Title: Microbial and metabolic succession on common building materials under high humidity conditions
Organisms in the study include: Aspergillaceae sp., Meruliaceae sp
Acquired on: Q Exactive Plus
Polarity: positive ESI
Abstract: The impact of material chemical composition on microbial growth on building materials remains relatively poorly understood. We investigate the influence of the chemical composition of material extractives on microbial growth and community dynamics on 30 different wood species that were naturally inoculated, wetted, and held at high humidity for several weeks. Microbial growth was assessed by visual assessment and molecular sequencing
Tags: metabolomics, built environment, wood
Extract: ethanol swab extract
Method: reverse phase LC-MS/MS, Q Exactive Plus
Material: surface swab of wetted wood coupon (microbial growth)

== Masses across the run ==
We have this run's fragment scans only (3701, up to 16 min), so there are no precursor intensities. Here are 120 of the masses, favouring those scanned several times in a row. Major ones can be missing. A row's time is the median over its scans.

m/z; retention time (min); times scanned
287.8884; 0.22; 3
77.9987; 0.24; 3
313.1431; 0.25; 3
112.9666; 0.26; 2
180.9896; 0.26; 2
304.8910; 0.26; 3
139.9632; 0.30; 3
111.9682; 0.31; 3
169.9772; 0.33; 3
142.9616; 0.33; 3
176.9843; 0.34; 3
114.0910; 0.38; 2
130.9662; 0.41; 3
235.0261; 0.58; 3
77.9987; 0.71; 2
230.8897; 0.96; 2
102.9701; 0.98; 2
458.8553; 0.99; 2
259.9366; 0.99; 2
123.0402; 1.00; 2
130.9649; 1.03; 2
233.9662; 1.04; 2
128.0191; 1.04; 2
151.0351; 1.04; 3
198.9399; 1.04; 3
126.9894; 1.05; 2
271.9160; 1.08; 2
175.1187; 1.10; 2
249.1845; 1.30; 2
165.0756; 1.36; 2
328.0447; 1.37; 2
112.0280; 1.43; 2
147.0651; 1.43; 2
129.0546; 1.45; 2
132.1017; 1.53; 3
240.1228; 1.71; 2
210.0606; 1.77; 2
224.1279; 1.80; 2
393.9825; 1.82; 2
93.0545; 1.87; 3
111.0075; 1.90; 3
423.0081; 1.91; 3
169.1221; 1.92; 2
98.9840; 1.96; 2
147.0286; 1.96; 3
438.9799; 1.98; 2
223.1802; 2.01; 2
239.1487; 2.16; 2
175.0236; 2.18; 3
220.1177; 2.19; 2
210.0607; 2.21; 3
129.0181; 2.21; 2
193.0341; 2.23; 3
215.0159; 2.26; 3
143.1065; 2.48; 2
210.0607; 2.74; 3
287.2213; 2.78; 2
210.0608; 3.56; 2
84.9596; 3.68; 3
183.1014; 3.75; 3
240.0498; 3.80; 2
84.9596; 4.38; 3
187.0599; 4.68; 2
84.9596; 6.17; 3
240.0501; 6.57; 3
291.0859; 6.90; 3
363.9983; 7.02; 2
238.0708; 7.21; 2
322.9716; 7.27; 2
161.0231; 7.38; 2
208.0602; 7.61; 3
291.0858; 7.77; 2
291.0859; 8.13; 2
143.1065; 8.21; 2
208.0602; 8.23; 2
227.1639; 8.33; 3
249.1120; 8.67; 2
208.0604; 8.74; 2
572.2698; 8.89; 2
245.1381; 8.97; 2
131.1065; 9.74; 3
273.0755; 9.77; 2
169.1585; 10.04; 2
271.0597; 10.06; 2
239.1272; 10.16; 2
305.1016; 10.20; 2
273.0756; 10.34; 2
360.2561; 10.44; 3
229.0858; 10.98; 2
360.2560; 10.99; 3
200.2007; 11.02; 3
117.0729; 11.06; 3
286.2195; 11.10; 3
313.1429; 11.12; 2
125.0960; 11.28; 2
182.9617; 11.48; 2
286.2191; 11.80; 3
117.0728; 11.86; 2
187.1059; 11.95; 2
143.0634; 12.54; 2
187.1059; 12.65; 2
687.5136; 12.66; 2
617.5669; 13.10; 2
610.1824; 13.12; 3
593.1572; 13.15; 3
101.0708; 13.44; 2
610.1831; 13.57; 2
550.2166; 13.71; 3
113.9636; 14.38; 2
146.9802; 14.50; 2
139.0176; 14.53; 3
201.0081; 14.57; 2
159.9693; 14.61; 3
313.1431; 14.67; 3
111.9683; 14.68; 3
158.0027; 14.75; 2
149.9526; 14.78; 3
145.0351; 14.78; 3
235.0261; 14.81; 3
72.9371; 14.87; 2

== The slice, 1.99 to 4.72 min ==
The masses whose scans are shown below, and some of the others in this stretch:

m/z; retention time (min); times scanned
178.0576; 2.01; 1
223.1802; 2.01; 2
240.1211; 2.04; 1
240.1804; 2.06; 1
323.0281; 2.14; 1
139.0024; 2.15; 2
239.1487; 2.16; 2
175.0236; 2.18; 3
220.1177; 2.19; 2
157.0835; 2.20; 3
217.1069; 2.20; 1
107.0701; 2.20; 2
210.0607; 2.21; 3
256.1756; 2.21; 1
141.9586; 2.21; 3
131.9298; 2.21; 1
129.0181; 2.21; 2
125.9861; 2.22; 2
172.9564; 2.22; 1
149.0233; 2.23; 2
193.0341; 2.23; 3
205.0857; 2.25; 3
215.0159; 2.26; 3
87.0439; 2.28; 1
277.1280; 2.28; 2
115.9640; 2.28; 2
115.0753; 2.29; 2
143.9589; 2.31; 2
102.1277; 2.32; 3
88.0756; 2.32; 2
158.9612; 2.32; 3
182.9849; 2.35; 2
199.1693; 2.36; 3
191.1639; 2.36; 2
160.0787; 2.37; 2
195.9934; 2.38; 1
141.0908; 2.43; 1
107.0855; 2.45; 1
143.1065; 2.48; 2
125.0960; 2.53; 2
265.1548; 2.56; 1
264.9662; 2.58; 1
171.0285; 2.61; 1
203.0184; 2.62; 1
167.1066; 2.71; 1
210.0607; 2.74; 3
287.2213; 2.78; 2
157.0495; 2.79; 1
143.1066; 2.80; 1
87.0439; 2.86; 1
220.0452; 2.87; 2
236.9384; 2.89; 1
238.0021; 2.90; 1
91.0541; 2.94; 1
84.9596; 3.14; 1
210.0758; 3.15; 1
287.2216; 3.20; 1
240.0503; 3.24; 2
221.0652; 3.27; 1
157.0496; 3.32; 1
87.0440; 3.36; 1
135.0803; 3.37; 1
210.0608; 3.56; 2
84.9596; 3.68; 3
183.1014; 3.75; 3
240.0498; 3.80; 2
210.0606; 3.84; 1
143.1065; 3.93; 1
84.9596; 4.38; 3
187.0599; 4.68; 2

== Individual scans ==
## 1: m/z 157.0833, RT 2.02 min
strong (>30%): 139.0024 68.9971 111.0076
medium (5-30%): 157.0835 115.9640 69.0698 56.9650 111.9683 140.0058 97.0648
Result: Best ion formula, uncertain: C6H14NaO3+. A better scan would help confirm this. Some main peaks are unassigned, so the spectrum may be mixed.

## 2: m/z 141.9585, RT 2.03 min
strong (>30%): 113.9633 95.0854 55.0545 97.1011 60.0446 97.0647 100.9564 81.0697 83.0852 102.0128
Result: Likely iron adduct ion: FeC3H4NO2+.

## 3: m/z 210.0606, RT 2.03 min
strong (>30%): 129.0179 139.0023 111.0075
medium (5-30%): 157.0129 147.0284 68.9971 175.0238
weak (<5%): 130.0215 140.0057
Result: C6H8O7, seen as [M+NH4]+. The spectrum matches Citric acid, O=C(O)CC(O)(CC(=O)O)C(=O)O (MSI level 2). No standard was run, so an isomer is possible.
Peak assignments: m/z 68.9971 C3HO2+ | m/z 111.0075 C5H3O3+ | m/z 129.0179 C5H5O4+ | m/z 147.0284 C5H7O5+ | m/z 157.0129 C6H5O5+ | m/z 175.0238 C6H7O6+

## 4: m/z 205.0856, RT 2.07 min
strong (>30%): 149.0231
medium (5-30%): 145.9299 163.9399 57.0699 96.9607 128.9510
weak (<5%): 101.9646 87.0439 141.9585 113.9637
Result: Tentatively Monobutyl phthalate, CCCCOC(=O)c1ccccc1C(=O)O or a related isomer (C12H14O4, [M+H-H2O]+).
Peak assignments: m/z 57.0699 C4H9+ | m/z 149.0231 C8H5O3+
Structure candidates for C12H14O4 [M+H-H2O]+, most likely first: Monobutyl phthalate, CCCCOC(=O)c1ccccc1C(=O)O, p=27% | other, p=73%

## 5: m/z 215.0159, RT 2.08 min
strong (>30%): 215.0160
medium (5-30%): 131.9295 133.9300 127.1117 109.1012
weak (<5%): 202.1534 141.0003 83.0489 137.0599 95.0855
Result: Appears at about the same time as scan 3, and the two masses fit one molecule, C6H8O7, as [M+NH4]+ there and [M+Na]+ here. That would make the ion C6H8NaO7+.

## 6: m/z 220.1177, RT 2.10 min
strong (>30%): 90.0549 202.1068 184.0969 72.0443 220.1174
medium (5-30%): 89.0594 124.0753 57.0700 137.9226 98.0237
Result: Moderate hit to pantothenic acid, CC(C)(CO)C(O)C(=O)NCCC(=O)O; C9H17NO5 as [M+H]+. The formula is firmer than the structure.
Peak assignments: m/z 57.0700 C4H9+ | m/z 72.0443 C3H6NO+ | m/z 90.0549 C3H8NO2+ | m/z 98.0237 C4H4NO2+ | m/z 124.0753 C7H10NO+ | m/z 184.0969 C9H14NO3+ | m/z 202.1068 C9H16NO4+ | m/z 220.1174 C9H18NO5+ (precursor)

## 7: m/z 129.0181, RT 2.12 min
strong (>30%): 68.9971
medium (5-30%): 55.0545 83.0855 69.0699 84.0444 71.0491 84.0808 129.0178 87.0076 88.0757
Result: C5H5O4+; most likely C5H4O4 as [M+H]+. No structure assigned. A better scan would help confirm this.
Peak assignments: m/z 68.9971 C3HO2+ | m/z 87.0076 C3H3O3+ | m/z 129.0178 C5H5O4+ (precursor)

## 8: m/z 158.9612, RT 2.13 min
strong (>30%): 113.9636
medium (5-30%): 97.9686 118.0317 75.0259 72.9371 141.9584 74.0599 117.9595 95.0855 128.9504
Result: Reads as inorganic or metal-containing ion.

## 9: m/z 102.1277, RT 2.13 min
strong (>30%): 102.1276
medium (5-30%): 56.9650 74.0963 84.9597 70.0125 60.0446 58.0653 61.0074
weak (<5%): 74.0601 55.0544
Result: The ion is C6H16N+.

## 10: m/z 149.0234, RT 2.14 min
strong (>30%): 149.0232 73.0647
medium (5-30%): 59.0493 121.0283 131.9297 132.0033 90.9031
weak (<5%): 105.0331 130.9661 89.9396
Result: Best ion formula, uncertain: C8H5O3+. Possibly formed in the source.

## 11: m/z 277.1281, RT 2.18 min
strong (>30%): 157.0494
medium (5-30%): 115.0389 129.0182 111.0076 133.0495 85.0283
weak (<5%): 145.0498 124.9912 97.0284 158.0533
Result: Likely Triethyl citrate, CCOC(=O)CC(O)(CC(=O)OCC)C(=O)OCC (C12H20O7, [M+H]+). Class: Carboxylic acids and derivatives.
Peak assignments: m/z 85.0283 C4H5O2+ | m/z 97.0284 C5H5O2+ | m/z 111.0076 C5H3O3+ | m/z 115.0389 C5H7O3+ | m/z 129.0182 C5H5O4+ | m/z 133.0495 C5H9O4+ | m/z 145.0498 C6H9O4+ | m/z 157.0494 C7H9O4+
Structure candidates for C12H20O7 [M+H]+, most likely first: Triethyl citrate, CCOC(=O)CC(O)(CC(=O)OCC)C(=O)OCC, p=75% | other, p=25%

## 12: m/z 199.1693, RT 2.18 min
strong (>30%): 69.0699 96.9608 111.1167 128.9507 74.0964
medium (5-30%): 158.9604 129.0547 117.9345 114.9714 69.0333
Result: C12H23O2+; most likely C12H22O2 as [M+H]+. No structure assigned.

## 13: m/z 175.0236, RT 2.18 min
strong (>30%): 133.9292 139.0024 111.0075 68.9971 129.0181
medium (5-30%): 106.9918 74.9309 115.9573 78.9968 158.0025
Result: Comes out with scan 3, and the two masses fit one molecule, C6H8O7, as [M+NH4]+ there and [M+H-H2O]+ here. That would make the ion C6H7O6+.
Peak assignments: m/z 68.9971 C3HO2+ | m/z 111.0075 C5H3O3+ | m/z 129.0181 C5H5O4+
Structure candidates, most likely first: Citric acid, O=C(O)CC(O)(CC(=O)O)C(=O)O as [M+H-H2O]+, p=12% | Aconitic acid, O=C(O)C=C(CC(=O)O)C(=O)O as [M+H]+, p=5% | 3,4-dihydroxyhexa-2,4-dienedioic acid, O=C(O)C=C(O)C(O)=CC(=O)O as [M+H]+, p=5% | other, p=78%

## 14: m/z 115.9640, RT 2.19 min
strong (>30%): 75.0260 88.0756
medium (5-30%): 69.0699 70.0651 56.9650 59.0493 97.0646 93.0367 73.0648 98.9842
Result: No annotation.

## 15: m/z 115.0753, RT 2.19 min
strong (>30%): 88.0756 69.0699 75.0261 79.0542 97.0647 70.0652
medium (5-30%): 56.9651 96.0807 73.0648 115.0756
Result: Losses from the precursor: H2O to 97.0647, 2 H2O to 79.0542, C2H2O to 73.0648, CH2O2 to 69.0699. Low-mass fragments fit 97.0647 C6H9O+, 73.0648 C4H9O+, 70.0652 C4H8N+, 69.0699 C5H9+. Possible markers: 70.0652 (proline immonium).

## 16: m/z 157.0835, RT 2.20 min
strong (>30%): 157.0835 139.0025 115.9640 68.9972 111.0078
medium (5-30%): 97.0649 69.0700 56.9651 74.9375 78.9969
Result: Best ion formula, uncertain: C6H14NaO3+. A better scan would help confirm this. Some main peaks are unassigned, so the spectrum may be mixed.

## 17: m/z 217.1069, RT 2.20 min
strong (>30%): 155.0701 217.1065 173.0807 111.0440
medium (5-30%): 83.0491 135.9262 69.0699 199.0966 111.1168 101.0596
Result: Tentatively Lactone G (AA-DEG), O=C1CCCCC(=O)OCCOCCO1 (C10H16O5, [M+H]+).
Peak assignments: m/z 69.0699 C5H9+ | m/z 83.0491 C5H7O+ | m/z 101.0596 C5H9O2+ | m/z 111.0440 C6H7O2+ | m/z 111.1168 C8H15+ | m/z 155.0701 C8H11O3+ | m/z 173.0807 C8H13O4+ | m/z 199.0966 C10H15O4+ | m/z 217.1065 C10H17O5+ (precursor)
Structure candidates for C10H16O5 [M+H]+, most likely first: Lactone G (AA-DEG), O=C1CCCCC(=O)OCCOCCO1, p=61% | other, p=39%

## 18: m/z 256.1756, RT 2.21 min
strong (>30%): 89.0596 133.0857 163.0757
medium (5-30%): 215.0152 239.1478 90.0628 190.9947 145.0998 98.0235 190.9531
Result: The ion is C10H26NO6+. Another ion of the same compound would help confirm this.
Peak assignments: m/z 89.0596 C4H9O2+ | m/z 133.0857 C6H13O3+ | m/z 239.1478 C10H23O6+

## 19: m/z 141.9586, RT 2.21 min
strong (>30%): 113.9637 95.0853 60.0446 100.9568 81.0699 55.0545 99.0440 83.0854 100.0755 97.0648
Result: Likely iron adduct ion: FeC3H4NO2+.

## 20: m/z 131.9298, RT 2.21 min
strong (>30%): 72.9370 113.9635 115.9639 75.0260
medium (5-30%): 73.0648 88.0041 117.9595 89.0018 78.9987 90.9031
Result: Reads as inorganic or metal-containing ion.

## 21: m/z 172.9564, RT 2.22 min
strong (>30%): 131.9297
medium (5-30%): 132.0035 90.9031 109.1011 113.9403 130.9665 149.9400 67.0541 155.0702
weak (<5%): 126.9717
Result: Reads as inorganic or metal-containing ion.

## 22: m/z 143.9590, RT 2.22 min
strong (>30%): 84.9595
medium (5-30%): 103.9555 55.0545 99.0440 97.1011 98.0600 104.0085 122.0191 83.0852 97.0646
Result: Not annotated.

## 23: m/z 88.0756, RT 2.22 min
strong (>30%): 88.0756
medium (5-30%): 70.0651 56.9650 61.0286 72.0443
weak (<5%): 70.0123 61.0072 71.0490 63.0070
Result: C4H10NO+; most likely C4H9NO as [M+H]+. No structure assigned.

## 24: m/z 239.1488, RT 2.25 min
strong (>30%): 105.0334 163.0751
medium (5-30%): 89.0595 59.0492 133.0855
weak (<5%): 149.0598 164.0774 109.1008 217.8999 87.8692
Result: Tentatively pentaethylene glycol, OCCOCCOCCOCCOCCO (C10H22O6, [M+H]+).
Peak assignments: m/z 59.0492 C3H7O+ | m/z 89.0595 C4H9O2+ | m/z 105.0334 C7H5O+ | m/z 109.1008 C8H13+ | m/z 133.0855 C6H13O3+
Structure candidates for C10H22O6 [M+H]+, most likely first: pentaethylene glycol, OCCOCCOCCOCCOCCO, p=52% | other, p=48%

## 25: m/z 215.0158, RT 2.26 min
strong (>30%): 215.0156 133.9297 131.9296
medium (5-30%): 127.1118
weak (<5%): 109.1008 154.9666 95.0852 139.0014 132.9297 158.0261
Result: This mass peaks at the same time as that of scan 3, and the two masses fit one molecule, C6H8O7, as [M+NH4]+ there and [M+Na]+ here. That would make the ion C6H8NaO7+.

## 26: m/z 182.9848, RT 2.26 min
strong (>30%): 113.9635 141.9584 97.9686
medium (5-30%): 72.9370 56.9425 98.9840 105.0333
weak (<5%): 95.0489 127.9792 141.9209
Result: Reads as inorganic or metal-containing ion.

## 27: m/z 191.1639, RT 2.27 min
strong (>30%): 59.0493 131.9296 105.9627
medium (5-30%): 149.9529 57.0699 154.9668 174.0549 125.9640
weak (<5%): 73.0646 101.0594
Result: C10H23O3+; most likely C10H22O3 as [M+H]+. No structure assigned. Some main peaks are unassigned, so the spectrum may be mixed.

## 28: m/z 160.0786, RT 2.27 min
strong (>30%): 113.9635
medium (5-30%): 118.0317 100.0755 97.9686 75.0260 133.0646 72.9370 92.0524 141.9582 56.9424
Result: Losses from the precursor: C3H6 to 118.0317. Low-mass fragments fit 100.0755 C5H10NO+.

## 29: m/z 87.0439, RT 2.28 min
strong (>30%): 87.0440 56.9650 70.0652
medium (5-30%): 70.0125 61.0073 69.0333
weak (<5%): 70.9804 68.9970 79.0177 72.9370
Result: Low-mass fragments fit 69.0333 C4H5O+.

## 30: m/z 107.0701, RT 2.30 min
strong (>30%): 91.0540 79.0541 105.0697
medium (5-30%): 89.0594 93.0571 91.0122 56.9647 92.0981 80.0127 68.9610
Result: The ion is C4H11O3+. Some main peaks are unassigned, so the spectrum may be mixed.

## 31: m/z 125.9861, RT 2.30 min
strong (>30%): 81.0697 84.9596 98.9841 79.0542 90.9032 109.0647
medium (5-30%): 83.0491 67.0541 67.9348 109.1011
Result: Unknown.

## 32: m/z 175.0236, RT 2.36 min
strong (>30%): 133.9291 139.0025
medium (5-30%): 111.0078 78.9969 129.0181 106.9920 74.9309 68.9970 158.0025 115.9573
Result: This mass peaks at the same time as that of scan 3, and together they fit one molecule, C6H8O7, as [M+NH4]+ there and [M+H-H2O]+ here. So this ion is probably C6H7O6+.

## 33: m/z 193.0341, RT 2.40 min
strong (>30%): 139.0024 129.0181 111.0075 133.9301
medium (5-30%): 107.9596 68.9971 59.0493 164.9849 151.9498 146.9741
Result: This mass peaks at the same time as that of scan 3, and together they fit one molecule, C6H8O7, as [M+NH4]+ there and [M+H]+ here. Tentatively Citric acid, O=C(O)CC(O)(CC(=O)O)C(=O)O or a related isomer (C6H8O7, [M+H]+). Class: Carboxylic acids and derivatives.
Peak assignments: m/z 59.0493 C3H7O+ | m/z 68.9971 C3HO2+ | m/z 111.0075 C5H3O3+ | m/z 129.0181 C5H5O4+
Structure candidates for C6H8O7 [M+H]+, most likely first: Citric acid, O=C(O)CC(O)(CC(=O)O)C(=O)O, p=39% | 2-(dioxiran-3-ylmethyl)-2-hydroxybutanedioic acid, O=C(O)CC(O)(CC1OO1)C(=O)O, p=8% | 2-[(3R)-3,5,5-trihydroxy-2-oxooxolan-3-yl]acetic acid, O=C(O)CC1(O)CC(O)(O)OC1=O, p=5% | 2-(1-hydroperoxyethenyl)-2-hydroxybutanedioic acid, C=C(OO)C(O)(CC(=O)O)C(=O)O, p=4% | other, p=44%

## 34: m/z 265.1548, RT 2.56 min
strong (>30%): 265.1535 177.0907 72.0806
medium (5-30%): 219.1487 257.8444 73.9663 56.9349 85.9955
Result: The ion is C14H21N2O3+.
Peak assignments: m/z 72.0806 C4H10N+ | m/z 177.0907 C11H13O2+ | m/z 219.1487 C13H19N2O+ | m/z 265.1535 C14H21N2O3+ (precursor)

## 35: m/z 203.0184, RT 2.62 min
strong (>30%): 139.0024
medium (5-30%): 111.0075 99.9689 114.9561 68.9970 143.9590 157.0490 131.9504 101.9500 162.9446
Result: C7H7O7+; most likely C7H6O7 as [M+H]+. No structure assigned.
Peak assignments: m/z 68.9970 C3HO2+ | m/z 111.0075 C5H3O3+
Structure candidates for C7H6O7 [M+H]+, most likely first: 4-oxobut-1-ene-1,2,4-tricarboxylic acid, O=C(O)C=C(CC(=O)C(=O)O)C(=O)O, p=15% | 3-(carboxymethyl)-4-oxopent-2-enedioic acid, O=C(O)C=C(CC(=O)O)C(=O)C(=O)O, p=5% | other, p=80%

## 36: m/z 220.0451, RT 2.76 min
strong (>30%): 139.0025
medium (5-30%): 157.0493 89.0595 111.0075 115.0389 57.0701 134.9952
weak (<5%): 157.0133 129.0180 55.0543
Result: Best ion formula, uncertain: C7H10NO7+.
Peak assignments: m/z 55.0543 C4H7+ | m/z 57.0701 C4H9+ | m/z 89.0595 C4H9O2+ | m/z 111.0075 C5H3O3+ | m/z 115.0389 C5H7O3+ | m/z 129.0180 C5H5O4+ | m/z 157.0133 C6H5O5+

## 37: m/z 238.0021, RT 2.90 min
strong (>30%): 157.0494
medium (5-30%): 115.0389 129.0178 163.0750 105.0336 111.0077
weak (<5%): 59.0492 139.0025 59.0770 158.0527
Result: Low-mass fragments fit 115.0389 C5H7O3+, 111.0077 C5H3O3+.

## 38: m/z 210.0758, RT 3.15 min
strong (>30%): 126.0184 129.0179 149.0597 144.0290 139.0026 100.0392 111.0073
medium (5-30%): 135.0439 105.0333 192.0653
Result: The ion is C10H12NO4+.
Peak assignments: m/z 100.0392 C4H6NO2+ | m/z 105.0333 C7H5O+ | m/z 111.0073 C5H3O3+ | m/z 126.0184 C5H4NO3+ | m/z 129.0179 C5H5O4+ | m/z 135.0439 C8H7O2+ | m/z 144.0290 C5H6NO4+ | m/z 149.0597 C9H9O2+ | m/z 192.0653 C10H10NO3+

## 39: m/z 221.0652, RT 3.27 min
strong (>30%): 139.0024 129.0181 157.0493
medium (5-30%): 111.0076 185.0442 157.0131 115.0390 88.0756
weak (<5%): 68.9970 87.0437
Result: C8H13O7+; most likely C8H12O7 as [M+H]+. No structure assigned. Class: Carboxylic acids and derivatives.
Peak assignments: m/z 111.0076 C5H3O3+ | m/z 115.0390 C5H7O3+ | m/z 129.0181 C5H5O4+ | m/z 157.0131 C6H5O5+ | m/z 157.0493 C7H9O4+ | m/z 185.0442 C8H9O5+
Structure candidates for C8H12O7 [M+H]+, most likely first: 2-(2-ethoxy-2-oxoethyl)-2-hydroxybutanedioic acid, CCOC(=O)CC(O)(CC(=O)O)C(=O)O, p=40% | Citronensauredimethylester, COC(=O)CC(O)(CC(=O)OC)C(=O)O, p=4% | 3-ethoxycarbonyl-3-hydroxypentanedioic acid, CCOC(=O)C(O)(CC(=O)O)CC(=O)O, p=3% | other, p=53%

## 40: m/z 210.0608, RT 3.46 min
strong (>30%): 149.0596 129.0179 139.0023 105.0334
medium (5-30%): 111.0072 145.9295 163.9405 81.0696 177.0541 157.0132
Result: Best ion formula, uncertain: C6H12NO7+. The call may need more than this one scan. Some main peaks are unassigned, so the spectrum may be mixed.

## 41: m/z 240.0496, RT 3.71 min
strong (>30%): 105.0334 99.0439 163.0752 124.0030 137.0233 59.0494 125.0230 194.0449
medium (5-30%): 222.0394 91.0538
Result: C10H10NO6+; most likely C10H9NO6 as [M+H]+. No structure assigned.
Peak assignments: m/z 91.0538 C7H7+ | m/z 99.0439 C5H7O2+ | m/z 105.0334 C7H5O+ | m/z 125.0230 C6H5O3+ | m/z 137.0233 C7H5O3+ | m/z 194.0449 C9H8NO4+ | m/z 222.0394 C10H8NO5+

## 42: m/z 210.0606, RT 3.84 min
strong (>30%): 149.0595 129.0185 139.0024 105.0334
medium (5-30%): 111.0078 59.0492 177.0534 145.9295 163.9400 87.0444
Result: Best ion formula, uncertain: C6H12NO7+. The call may need more than this one scan. Some main peaks are unassigned, so the spectrum may be mixed.

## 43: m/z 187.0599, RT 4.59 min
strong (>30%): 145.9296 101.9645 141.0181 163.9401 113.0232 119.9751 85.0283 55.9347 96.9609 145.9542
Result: C8H11O5+; most likely C8H10O5 as [M+H]+. No structure assigned. Some main peaks are unassigned, so the spectrum may be mixed.

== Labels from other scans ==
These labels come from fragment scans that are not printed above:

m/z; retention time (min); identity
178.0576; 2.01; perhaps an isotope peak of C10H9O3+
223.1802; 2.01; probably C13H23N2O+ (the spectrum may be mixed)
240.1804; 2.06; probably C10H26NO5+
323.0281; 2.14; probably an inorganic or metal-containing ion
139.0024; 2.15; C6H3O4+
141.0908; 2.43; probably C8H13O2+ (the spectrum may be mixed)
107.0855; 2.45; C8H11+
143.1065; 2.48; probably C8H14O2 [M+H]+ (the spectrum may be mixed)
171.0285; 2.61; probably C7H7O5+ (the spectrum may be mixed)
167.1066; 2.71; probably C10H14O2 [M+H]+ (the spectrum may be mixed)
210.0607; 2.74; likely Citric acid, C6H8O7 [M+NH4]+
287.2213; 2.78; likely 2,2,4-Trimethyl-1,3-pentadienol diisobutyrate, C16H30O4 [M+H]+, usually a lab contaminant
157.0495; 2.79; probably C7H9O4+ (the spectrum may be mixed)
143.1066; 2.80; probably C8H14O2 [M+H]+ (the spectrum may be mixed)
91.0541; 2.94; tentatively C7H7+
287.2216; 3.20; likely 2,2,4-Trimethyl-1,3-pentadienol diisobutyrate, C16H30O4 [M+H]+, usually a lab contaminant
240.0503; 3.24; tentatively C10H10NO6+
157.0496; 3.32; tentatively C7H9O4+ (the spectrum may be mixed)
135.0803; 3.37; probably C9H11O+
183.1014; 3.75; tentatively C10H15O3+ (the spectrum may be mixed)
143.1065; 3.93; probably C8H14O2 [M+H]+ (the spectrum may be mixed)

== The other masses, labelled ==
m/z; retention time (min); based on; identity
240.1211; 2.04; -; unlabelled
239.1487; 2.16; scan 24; tentatively pentaethylene glycol, C10H22O6 [M+H]+, usually a lab contaminant
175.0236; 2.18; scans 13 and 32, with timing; probably [M+H-H2O]+ of the molecule that gives 210.0607 (putatively Citric acid)
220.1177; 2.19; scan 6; tentatively pantothenic acid or an isomer, C9H17NO5 [M+H]+
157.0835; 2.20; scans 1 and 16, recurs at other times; tentatively C6H14NaO3+ (the spectrum may be mixed) (perhaps background, or a peak's tail)
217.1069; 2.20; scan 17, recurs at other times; tentatively Lactone G (AA-DEG), C10H16O5 [M+H]+, usually a lab contaminant (perhaps background, or a peak's tail)
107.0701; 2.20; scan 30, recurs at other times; probably C4H11O3+ (the spectrum may be mixed) (perhaps background, or a peak's tail)
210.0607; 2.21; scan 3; putatively Citric acid, C6H8O7 [M+NH4]+
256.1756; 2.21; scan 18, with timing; probably [M+NH4]+ of the molecule that gives 239.1487 (tentatively pentaethylene glycol), usually a lab contaminant
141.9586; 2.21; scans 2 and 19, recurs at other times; probably an iron adduct ion (perhaps background, or a peak's tail)
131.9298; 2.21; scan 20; probably an inorganic or metal-containing ion
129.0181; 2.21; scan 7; probably C5H4O4 [M+H]+
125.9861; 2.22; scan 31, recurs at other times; unlabelled (perhaps background, or a peak's tail)
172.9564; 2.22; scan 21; probably an inorganic or metal-containing ion
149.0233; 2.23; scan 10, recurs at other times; tentatively C8H5O3+ (perhaps background, or a peak's tail)
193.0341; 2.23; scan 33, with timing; probably [M+H]+ of the molecule that gives 210.0607 (putatively Citric acid)
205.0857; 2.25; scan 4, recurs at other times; tentatively Monobutyl phthalate or an isomer, C12H14O4 [M+H-H2O]+, usually a lab contaminant (perhaps background, or a peak's tail)
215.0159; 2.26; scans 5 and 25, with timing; probably [M+Na]+ of the molecule that gives 210.0607 (putatively Citric acid)
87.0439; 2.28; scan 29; unlabelled
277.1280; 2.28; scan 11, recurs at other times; likely Triethyl citrate, C12H20O7 [M+H]+, usually a lab contaminant (perhaps background, or a peak's tail)
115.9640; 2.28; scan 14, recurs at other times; unlabelled (perhaps background, or a peak's tail)
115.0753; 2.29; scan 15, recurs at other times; unlabelled (perhaps background, or a peak's tail)
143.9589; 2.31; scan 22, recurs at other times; unlabelled (perhaps background, or a peak's tail)
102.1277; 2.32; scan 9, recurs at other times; probably C6H16N+ (perhaps background, or a peak's tail)
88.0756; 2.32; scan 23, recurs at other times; probably C4H9NO [M+H]+ (perhaps background, or a peak's tail)
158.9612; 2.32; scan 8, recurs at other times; probably an inorganic or metal-containing ion (perhaps background, or a peak's tail)
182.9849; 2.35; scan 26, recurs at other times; probably an inorganic or metal-containing ion (perhaps background, or a peak's tail)
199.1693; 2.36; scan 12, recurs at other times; probably C12H22O2 [M+H]+ (perhaps background, or a peak's tail)
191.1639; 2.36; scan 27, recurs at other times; probably C10H22O3 [M+H]+ (the spectrum may be mixed) (perhaps background, or a peak's tail)
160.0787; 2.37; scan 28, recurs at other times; unlabelled (perhaps background, or a peak's tail)
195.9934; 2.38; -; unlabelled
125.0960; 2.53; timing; probably [M+H-H2O]+ of the molecule that gives 143.1065 (C8H14O2)
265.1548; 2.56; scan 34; C14H21N2O3+
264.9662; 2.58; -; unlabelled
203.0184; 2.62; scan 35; probably C7H6O7 [M+H]+
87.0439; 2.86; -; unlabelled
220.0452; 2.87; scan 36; tentatively C7H10NO7+
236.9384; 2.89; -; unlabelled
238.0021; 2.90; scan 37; unlabelled
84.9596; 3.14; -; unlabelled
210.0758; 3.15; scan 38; C10H12NO4+
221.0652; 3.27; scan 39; probably C8H12O7 [M+H]+
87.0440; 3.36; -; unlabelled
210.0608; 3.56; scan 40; tentatively C6H12NO7+ (the spectrum may be mixed)
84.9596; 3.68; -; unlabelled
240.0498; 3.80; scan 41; probably C10H9NO6 [M+H]+
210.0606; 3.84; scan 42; tentatively C6H12NO7+ (the spectrum may be mixed)
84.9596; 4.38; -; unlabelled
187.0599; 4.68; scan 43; probably C8H10O5 [M+H]+ (the spectrum may be mixed)

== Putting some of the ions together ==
- At 2.16 min, 2 masses probably come from one molecule, tentatively pentaethylene glycol (C10H22O6), usually a lab contaminant: 239.1487 [M+H]+ and 256.1756 [M+NH4]+.
- At 2.21 min, 4 masses probably come from one molecule, putatively Citric acid (C6H8O7): 210.0607 [M+NH4]+, 193.0341 [M+H]+, 215.0159 [M+Na]+ and 175.0236 [M+H-H2O]+.
- At 2.48 min, 2 masses probably come from one molecule, C8H14O2: 143.1065 [M+H]+ and 125.0960 [M+H-H2O]+.